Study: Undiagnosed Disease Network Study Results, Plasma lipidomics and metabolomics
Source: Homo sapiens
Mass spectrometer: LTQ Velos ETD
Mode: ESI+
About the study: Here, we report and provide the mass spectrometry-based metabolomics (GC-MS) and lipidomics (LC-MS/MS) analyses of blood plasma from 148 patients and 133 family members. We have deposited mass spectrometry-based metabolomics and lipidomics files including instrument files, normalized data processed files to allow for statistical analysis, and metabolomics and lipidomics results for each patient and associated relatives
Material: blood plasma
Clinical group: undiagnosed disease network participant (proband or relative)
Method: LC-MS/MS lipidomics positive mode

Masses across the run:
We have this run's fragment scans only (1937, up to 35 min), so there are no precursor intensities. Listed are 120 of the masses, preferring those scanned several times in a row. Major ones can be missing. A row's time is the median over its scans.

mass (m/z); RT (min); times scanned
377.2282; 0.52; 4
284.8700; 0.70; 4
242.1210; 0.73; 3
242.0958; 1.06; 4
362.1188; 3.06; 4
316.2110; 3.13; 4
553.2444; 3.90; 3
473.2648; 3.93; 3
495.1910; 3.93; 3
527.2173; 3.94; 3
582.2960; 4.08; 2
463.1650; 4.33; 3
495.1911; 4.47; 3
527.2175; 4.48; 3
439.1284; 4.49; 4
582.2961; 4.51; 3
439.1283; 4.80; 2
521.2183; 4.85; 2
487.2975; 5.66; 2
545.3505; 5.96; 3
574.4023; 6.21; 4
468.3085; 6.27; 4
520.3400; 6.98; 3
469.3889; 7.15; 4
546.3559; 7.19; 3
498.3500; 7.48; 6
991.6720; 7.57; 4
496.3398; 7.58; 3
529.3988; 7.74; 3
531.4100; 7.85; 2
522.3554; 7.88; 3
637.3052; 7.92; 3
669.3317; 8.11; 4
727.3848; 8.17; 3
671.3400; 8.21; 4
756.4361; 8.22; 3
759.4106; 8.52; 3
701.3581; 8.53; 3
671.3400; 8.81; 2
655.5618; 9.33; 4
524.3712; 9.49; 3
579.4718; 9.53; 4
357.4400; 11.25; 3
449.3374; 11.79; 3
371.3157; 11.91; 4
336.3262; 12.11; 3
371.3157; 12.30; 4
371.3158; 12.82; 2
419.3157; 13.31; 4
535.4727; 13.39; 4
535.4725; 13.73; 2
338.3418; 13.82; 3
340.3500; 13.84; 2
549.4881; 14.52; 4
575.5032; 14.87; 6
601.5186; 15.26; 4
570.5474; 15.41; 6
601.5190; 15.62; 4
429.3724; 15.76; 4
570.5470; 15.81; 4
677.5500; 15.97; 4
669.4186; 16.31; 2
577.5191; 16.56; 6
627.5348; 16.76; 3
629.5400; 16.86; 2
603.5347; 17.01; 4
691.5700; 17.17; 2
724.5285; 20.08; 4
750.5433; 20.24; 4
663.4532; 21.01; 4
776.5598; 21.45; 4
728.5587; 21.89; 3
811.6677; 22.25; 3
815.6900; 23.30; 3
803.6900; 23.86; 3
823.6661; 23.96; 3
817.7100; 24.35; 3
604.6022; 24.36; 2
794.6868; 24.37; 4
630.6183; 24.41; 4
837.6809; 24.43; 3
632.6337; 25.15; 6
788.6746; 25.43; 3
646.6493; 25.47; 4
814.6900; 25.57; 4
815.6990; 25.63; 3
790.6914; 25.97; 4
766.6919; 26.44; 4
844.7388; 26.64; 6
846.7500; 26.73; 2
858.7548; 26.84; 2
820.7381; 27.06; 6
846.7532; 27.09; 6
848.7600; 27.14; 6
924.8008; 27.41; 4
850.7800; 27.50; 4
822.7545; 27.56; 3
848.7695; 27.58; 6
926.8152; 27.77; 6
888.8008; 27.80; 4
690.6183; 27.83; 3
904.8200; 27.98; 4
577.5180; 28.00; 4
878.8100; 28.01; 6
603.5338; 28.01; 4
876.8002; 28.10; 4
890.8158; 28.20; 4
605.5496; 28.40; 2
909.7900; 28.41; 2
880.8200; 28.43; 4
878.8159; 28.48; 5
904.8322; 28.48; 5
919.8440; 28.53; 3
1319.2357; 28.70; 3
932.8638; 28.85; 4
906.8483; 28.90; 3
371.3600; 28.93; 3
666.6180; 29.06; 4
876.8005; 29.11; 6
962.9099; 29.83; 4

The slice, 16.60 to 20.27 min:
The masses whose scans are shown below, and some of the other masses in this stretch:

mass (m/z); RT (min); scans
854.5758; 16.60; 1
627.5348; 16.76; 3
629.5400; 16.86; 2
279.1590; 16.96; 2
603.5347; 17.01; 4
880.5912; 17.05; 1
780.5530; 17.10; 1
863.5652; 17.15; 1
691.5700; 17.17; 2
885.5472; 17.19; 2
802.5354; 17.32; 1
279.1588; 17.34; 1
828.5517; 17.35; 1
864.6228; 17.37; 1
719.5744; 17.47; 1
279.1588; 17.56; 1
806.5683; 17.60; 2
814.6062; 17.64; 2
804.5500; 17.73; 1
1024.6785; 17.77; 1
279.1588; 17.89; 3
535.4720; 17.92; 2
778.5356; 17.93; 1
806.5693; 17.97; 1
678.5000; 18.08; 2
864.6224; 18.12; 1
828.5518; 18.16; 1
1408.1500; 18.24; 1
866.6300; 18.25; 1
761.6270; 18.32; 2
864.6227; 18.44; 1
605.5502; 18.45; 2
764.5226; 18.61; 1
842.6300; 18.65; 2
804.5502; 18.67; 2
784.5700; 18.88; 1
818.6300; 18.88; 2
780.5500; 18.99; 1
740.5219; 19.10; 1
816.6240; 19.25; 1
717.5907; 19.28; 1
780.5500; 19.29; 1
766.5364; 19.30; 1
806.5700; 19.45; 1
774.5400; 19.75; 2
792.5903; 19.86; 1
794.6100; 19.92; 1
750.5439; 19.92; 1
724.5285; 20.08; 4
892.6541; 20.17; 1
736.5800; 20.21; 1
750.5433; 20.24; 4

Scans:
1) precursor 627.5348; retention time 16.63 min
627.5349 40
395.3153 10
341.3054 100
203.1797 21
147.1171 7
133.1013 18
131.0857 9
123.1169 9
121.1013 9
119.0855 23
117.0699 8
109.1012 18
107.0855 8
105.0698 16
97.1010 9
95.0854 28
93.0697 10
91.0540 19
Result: Best ion formula, uncertain: C41H71O4+.
Fragment ions:
627.5349: precursor
395.3153: C24H43O4+
341.3054: C21H41O3+
203.1797: C15H23+
147.1171: C11H15+
133.1013: C10H13+
131.0857: C10H11+
123.1169: C9H15+
121.1013: C9H13+
119.0855: C9H11+
117.0699: C9H9+
109.1012: C8H13+
107.0855: C8H11+
105.0698: C8H9+
97.1010: C7H13+
95.0854: C7H11+
93.0697: C7H9+
91.0540: C7H7+

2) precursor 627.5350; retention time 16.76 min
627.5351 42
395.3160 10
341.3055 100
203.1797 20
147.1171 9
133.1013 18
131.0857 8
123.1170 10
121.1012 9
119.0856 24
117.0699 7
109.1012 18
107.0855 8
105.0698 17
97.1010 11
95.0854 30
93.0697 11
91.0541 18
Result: Best ion formula, uncertain: C41H71O4+.
Fragment ions:
627.5351: precursor
395.3160: C24H43O4+
341.3055: C21H41O3+
203.1797: C15H23+
147.1171: C11H15+
133.1013: C10H13+
131.0857: C10H11+
123.1170: C9H15+
121.1012: C9H13+
119.0856: C9H11+
117.0699: C9H9+
109.1012: C8H13+
107.0855: C8H11+
105.0698: C8H9+
97.1010: C7H13+
95.0854: C7H11+
93.0697: C7H9+
91.0541: C7H7+

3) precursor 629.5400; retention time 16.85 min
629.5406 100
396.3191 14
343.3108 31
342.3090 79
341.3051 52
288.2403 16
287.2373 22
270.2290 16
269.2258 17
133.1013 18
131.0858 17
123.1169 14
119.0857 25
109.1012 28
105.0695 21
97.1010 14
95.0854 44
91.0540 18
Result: Small ions: 133.1013 C10H13+, 131.0858 C10H11+, 123.1169 C9H15+, 119.0857 C9H11+, 109.1012 C8H13+, 105.0695 C8H9+, 97.1010 C7H13+, 95.0854 C7H11+, 91.0540 C7H7+. Formula: undetermined. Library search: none.

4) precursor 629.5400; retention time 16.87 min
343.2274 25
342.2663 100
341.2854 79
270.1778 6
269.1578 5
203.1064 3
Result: Best ion formula, uncertain: C41H71O4+. What was isolated is the M+2 isotope of that ion. Estimated probability 0.70.

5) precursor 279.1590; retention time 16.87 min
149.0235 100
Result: C16H23O4+; most likely C16H22O4 as [M+H]+. No structure assigned. Estimated probability 0.77.
Fragment ions:
149.0235: C8H5O3+ (loss of C8H18O)
Candidates for C16H22O4 [M+H]+, with the chance of each:
Dibutyl phthalate, CCCCOC(=O)c1ccccc1C(=O)OCCCC (0.27)
Diisobutyl phthalate, CC(C)COC(=O)c1ccccc1C(=O)OCC(C)C (0.06)
Octyl hydrogen phthalate, CCCCCCCCOC(=O)c1ccccc1C(=O)O (0.05)
none of these (0.62)

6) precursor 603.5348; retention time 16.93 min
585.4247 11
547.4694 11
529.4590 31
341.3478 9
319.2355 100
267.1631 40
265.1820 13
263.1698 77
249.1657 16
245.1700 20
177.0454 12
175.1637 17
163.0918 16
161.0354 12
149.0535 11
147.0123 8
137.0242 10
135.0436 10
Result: Ion formula C39H71O4+; adduct and structure open. A better scan would help confirm this. Much of the strong signal is not assigned to this ion.

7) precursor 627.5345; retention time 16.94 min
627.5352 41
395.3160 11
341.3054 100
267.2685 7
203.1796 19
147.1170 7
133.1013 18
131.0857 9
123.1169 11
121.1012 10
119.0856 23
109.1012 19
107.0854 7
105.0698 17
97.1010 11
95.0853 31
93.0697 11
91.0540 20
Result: Best ion formula, uncertain: C41H71O4+.
Fragment ions:
627.5352: precursor
395.3160: C24H43O4+
341.3054: C21H41O3+
267.2685: C18H35O+
203.1796: C15H23+
147.1170: C11H15+
133.1013: C10H13+
131.0857: C10H11+
123.1169: C9H15+
121.1012: C9H13+
119.0856: C9H11+
109.1012: C8H13+
107.0854: C8H11+
105.0698: C8H9+
97.1010: C7H13+
95.0853: C7H11+
93.0697: C7H9+
91.0540: C7H7+

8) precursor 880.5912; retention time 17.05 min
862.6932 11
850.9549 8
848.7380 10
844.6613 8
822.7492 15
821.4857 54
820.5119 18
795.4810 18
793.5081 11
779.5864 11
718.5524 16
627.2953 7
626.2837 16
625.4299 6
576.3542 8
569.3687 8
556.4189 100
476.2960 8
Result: Best ion formula, uncertain: C45H87NO13P+. A better scan would help confirm this. Estimated probability 0.69.
Fragment ions:
820.5119: C42H77O13P+•
793.5081: C40H76NO12P+•
718.5524: C43H77NO5P+
625.4299: C35H61O9+
569.3687: C31H53O9+
556.4189: C31H58NO7+
476.2960: C34H38NO+

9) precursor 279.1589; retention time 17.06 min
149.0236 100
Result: C16H23O4+; most likely C16H22O4 as [M+H]+. No structure assigned. A better scan would help confirm this. Estimated probability 0.86.
Fragment ions:
149.0236: C8H5O3+ (loss of C8H18O)
Candidates for C16H22O4 [M+H]+, with the chance of each:
Diisobutyl phthalate, CC(C)COC(=O)c1ccccc1C(=O)OCC(C)C (0.26)
Dibutyl phthalate, CCCCOC(=O)c1ccccc1C(=O)OCCCC (0.06)
Octyl hydrogen phthalate, CCCCCCCCOC(=O)c1ccccc1C(=O)O (0.04)
none of these (0.64)

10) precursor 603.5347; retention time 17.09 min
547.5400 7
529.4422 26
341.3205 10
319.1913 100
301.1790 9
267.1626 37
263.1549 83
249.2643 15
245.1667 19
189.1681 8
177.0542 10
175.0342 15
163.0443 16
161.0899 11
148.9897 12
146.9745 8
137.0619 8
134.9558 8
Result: Best ion formula, uncertain: C39H71O4+. Much of the strong signal is not assigned to this ion.

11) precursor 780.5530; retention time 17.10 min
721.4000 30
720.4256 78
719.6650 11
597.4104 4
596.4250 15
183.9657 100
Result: Ion formula C44H79NO8P+; adduct and structure open. A better scan would help confirm this. Much of the strong signal is not assigned to this ion.

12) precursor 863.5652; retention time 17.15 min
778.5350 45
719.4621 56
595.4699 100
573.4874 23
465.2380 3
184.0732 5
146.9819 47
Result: Best ion formula, uncertain: C45H84O13P+. A better scan would help confirm this. Estimated probability 0.74.
Fragment ions:
595.4699: C32H68O7P+
573.4874: C37H65O4+

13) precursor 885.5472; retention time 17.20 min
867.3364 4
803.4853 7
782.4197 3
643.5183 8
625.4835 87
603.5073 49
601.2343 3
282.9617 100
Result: C45H83NaO13P+; most likely C45H83O13P as [M+Na]+. No structure assigned. A better scan would help confirm this. Estimated probability 0.90.
Fragment ions:
643.5183: C39H73NaO3P+

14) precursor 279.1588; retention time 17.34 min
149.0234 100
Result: [M+H]+ of C16H22O4; a weak lead is Dibutyl phthalate, CCCCOC(=O)c1ccccc1C(=O)OCCCC or something close to it. Estimated probability 0.52. Likely class: Benzene and substituted derivatives.
Fragment ions:
149.0234: C8H5O3+ (loss of C8H18O)

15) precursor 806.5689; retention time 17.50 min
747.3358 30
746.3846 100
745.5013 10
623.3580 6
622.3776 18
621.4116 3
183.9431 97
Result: Best ion formula, uncertain: C46H81NO8P+. A better scan would help confirm this. Much of the strong signal is not assigned to this ion.

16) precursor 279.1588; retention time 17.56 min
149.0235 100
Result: C16H23O4+; most likely C16H22O4 as [M+H]+. No structure assigned. Estimated probability 0.85.
Fragment ions:
149.0235: C8H5O3+ (loss of C8H18O)
Candidates for C16H22O4 [M+H]+, with the chance of each:
Dibutyl phthalate, CCCCOC(=O)c1ccccc1C(=O)OCCCC (0.27)
Diisobutyl phthalate, CC(C)COC(=O)c1ccccc1C(=O)OCC(C)C (0.06)
Octyl hydrogen phthalate, CCCCCCCCOC(=O)c1ccccc1C(=O)O (0.05)
none of these (0.62)

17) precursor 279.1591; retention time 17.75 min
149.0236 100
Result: C16H23O4+; most likely C16H22O4 as [M+H]+. No structure assigned. Estimated probability 0.79.
Fragment ions:
149.0236: C8H5O3+ (loss of C8H18O)
Candidates for C16H22O4 [M+H]+, with the chance of each:
Dibutyl phthalate, CCCCOC(=O)c1ccccc1C(=O)OCCCC (0.27)
Diisobutyl phthalate, CC(C)COC(=O)c1ccccc1C(=O)OCC(C)C (0.06)
Octyl hydrogen phthalate, CCCCCCCCOC(=O)c1ccccc1C(=O)O (0.04)
none of these (0.63)

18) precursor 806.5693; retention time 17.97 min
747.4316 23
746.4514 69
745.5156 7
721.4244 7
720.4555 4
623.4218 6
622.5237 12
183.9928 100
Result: Ion formula C46H81NO8P+; adduct and structure open. Estimated probability 0.98. Likely class: Glycerophospholipids. A better scan would help confirm this.
Fragment ions:
745.5156: C44H74O7P+ (loss of C2H7NO)
183.9928: C7H5O4P+•

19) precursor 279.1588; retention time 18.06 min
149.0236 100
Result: C16H23O4+; most likely C16H22O4 as [M+H]+. No structure assigned. A better scan would help confirm this. Estimated probability 0.73.
Fragment ions:
149.0236: C8H5O3+ (loss of C8H18O)
Candidates for C16H22O4 [M+H]+, with the chance of each:
Dibutyl phthalate, CCCCOC(=O)c1ccccc1C(=O)OCCCC (0.25)
Diisobutyl phthalate, CC(C)COC(=O)c1ccccc1C(=O)OCC(C)C (0.06)
Octyl hydrogen phthalate, CCCCCCCCOC(=O)c1ccccc1C(=O)O (0.06)
none of these (0.63)

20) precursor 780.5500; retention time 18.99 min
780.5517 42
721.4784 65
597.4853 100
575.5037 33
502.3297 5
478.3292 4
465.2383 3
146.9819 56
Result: C42H80NNaO8P+; most likely C42H80NO8P as [M+Na]+. No structure assigned. Estimated probability 0.83.
Fragment ions:
780.5517: precursor
721.4784: C39H71NaO8P+ (loss of C3H9N)
575.5037: C37H67O4+
502.3297: C26H49NO6P+
146.9819: C2H5NaO4P+

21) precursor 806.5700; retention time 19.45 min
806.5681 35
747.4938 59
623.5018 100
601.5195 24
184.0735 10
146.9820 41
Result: Probably PC 36:3, C44H82NO8P, as [M+Na]+. Estimated probability 0.84.
Fragment ions:
806.5681: precursor
747.4938: C41H73NaO8P+ (loss of C3H9N)
601.5195: C39H69O4+
146.9820: C2H5NaO4P+

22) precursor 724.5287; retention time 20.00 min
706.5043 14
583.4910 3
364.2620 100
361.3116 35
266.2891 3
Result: Best ion formula, uncertain: C41H75NO7P+. Estimated probability 0.80.
Fragment ions:
364.2620: C18H39NO4P+
361.3116: C24H41O2+

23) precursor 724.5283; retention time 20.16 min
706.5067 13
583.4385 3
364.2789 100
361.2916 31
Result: Best ion formula, uncertain: C41H75NO7P+. A better scan would help confirm this.

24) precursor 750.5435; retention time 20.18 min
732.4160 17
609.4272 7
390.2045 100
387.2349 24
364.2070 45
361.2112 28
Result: Tentatively the lipid PE 38:4 (C43H78NO8P, [M+H-H2O]+). Estimated probability 0.57.
Fragment ions:
609.4272: C35H62O6P+ (loss of C8H15NO)
390.2045: C18H33NO6P+
364.2070: C27H26N+

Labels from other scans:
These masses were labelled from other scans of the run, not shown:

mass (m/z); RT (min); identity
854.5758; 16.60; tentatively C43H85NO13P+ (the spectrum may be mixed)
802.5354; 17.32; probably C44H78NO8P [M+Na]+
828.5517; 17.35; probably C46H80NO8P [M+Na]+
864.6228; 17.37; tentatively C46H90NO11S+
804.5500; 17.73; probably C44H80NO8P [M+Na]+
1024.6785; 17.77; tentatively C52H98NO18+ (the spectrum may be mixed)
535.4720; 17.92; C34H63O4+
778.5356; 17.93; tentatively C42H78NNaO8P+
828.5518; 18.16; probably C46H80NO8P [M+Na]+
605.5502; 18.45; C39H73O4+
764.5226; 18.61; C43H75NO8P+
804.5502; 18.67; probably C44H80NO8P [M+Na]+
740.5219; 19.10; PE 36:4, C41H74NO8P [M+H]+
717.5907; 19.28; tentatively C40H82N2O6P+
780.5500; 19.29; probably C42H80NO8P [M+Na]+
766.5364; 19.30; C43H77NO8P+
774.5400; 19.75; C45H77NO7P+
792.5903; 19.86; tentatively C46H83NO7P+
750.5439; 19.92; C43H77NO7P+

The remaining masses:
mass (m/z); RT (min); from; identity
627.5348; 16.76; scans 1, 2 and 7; tentatively C41H71O4+
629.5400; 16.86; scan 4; perhaps an isotope peak of C41H71O4+
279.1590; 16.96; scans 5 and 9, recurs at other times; probably C16H22O4 [M+H]+ (perhaps background, or a peak's tail)
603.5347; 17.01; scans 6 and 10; probably C39H71O4+ (the spectrum may be mixed)
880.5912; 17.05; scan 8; tentatively C45H87NO13P+
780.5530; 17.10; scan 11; probably C44H79NO8P+ (the spectrum may be mixed)
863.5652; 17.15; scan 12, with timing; probably [M+H]+ of the molecule that gives 885.5472 (C45H83O13P)
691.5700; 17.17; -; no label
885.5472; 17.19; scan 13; probably C45H83O13P [M+Na]+
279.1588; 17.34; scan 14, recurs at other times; tentatively Dibutyl phthalate or an isomer, C16H22O4 [M+H]+, usually a lab contaminant (perhaps background, or a peak's tail)
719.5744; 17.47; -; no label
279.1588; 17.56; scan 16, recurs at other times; probably C16H22O4 [M+H]+ (perhaps background, or a peak's tail)
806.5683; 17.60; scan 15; tentatively C46H81NO8P+ (the spectrum may be mixed)
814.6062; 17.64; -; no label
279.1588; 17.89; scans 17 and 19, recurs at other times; probably C16H22O4 [M+H]+ (perhaps background, or a peak's tail)
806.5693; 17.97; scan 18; probably C46H81NO8P+
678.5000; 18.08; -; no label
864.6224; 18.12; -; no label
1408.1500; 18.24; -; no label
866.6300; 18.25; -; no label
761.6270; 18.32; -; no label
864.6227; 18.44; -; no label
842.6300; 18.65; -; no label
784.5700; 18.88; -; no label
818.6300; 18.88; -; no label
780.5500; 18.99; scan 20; probably C42H80NO8P [M+Na]+
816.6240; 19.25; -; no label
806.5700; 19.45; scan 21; likely PC 36:3, C44H82NO8P [M+Na]+
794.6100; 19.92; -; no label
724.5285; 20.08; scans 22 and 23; tentatively C41H75NO7P+
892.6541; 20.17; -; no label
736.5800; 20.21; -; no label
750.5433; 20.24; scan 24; tentatively PE 38:4, C43H78NO8P [M+H-H2O]+

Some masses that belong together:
- At 17.19 min, 2 masses probably come from one molecule, C45H83O13P: 885.5472 [M+Na]+ and 863.5652 [M+H]+.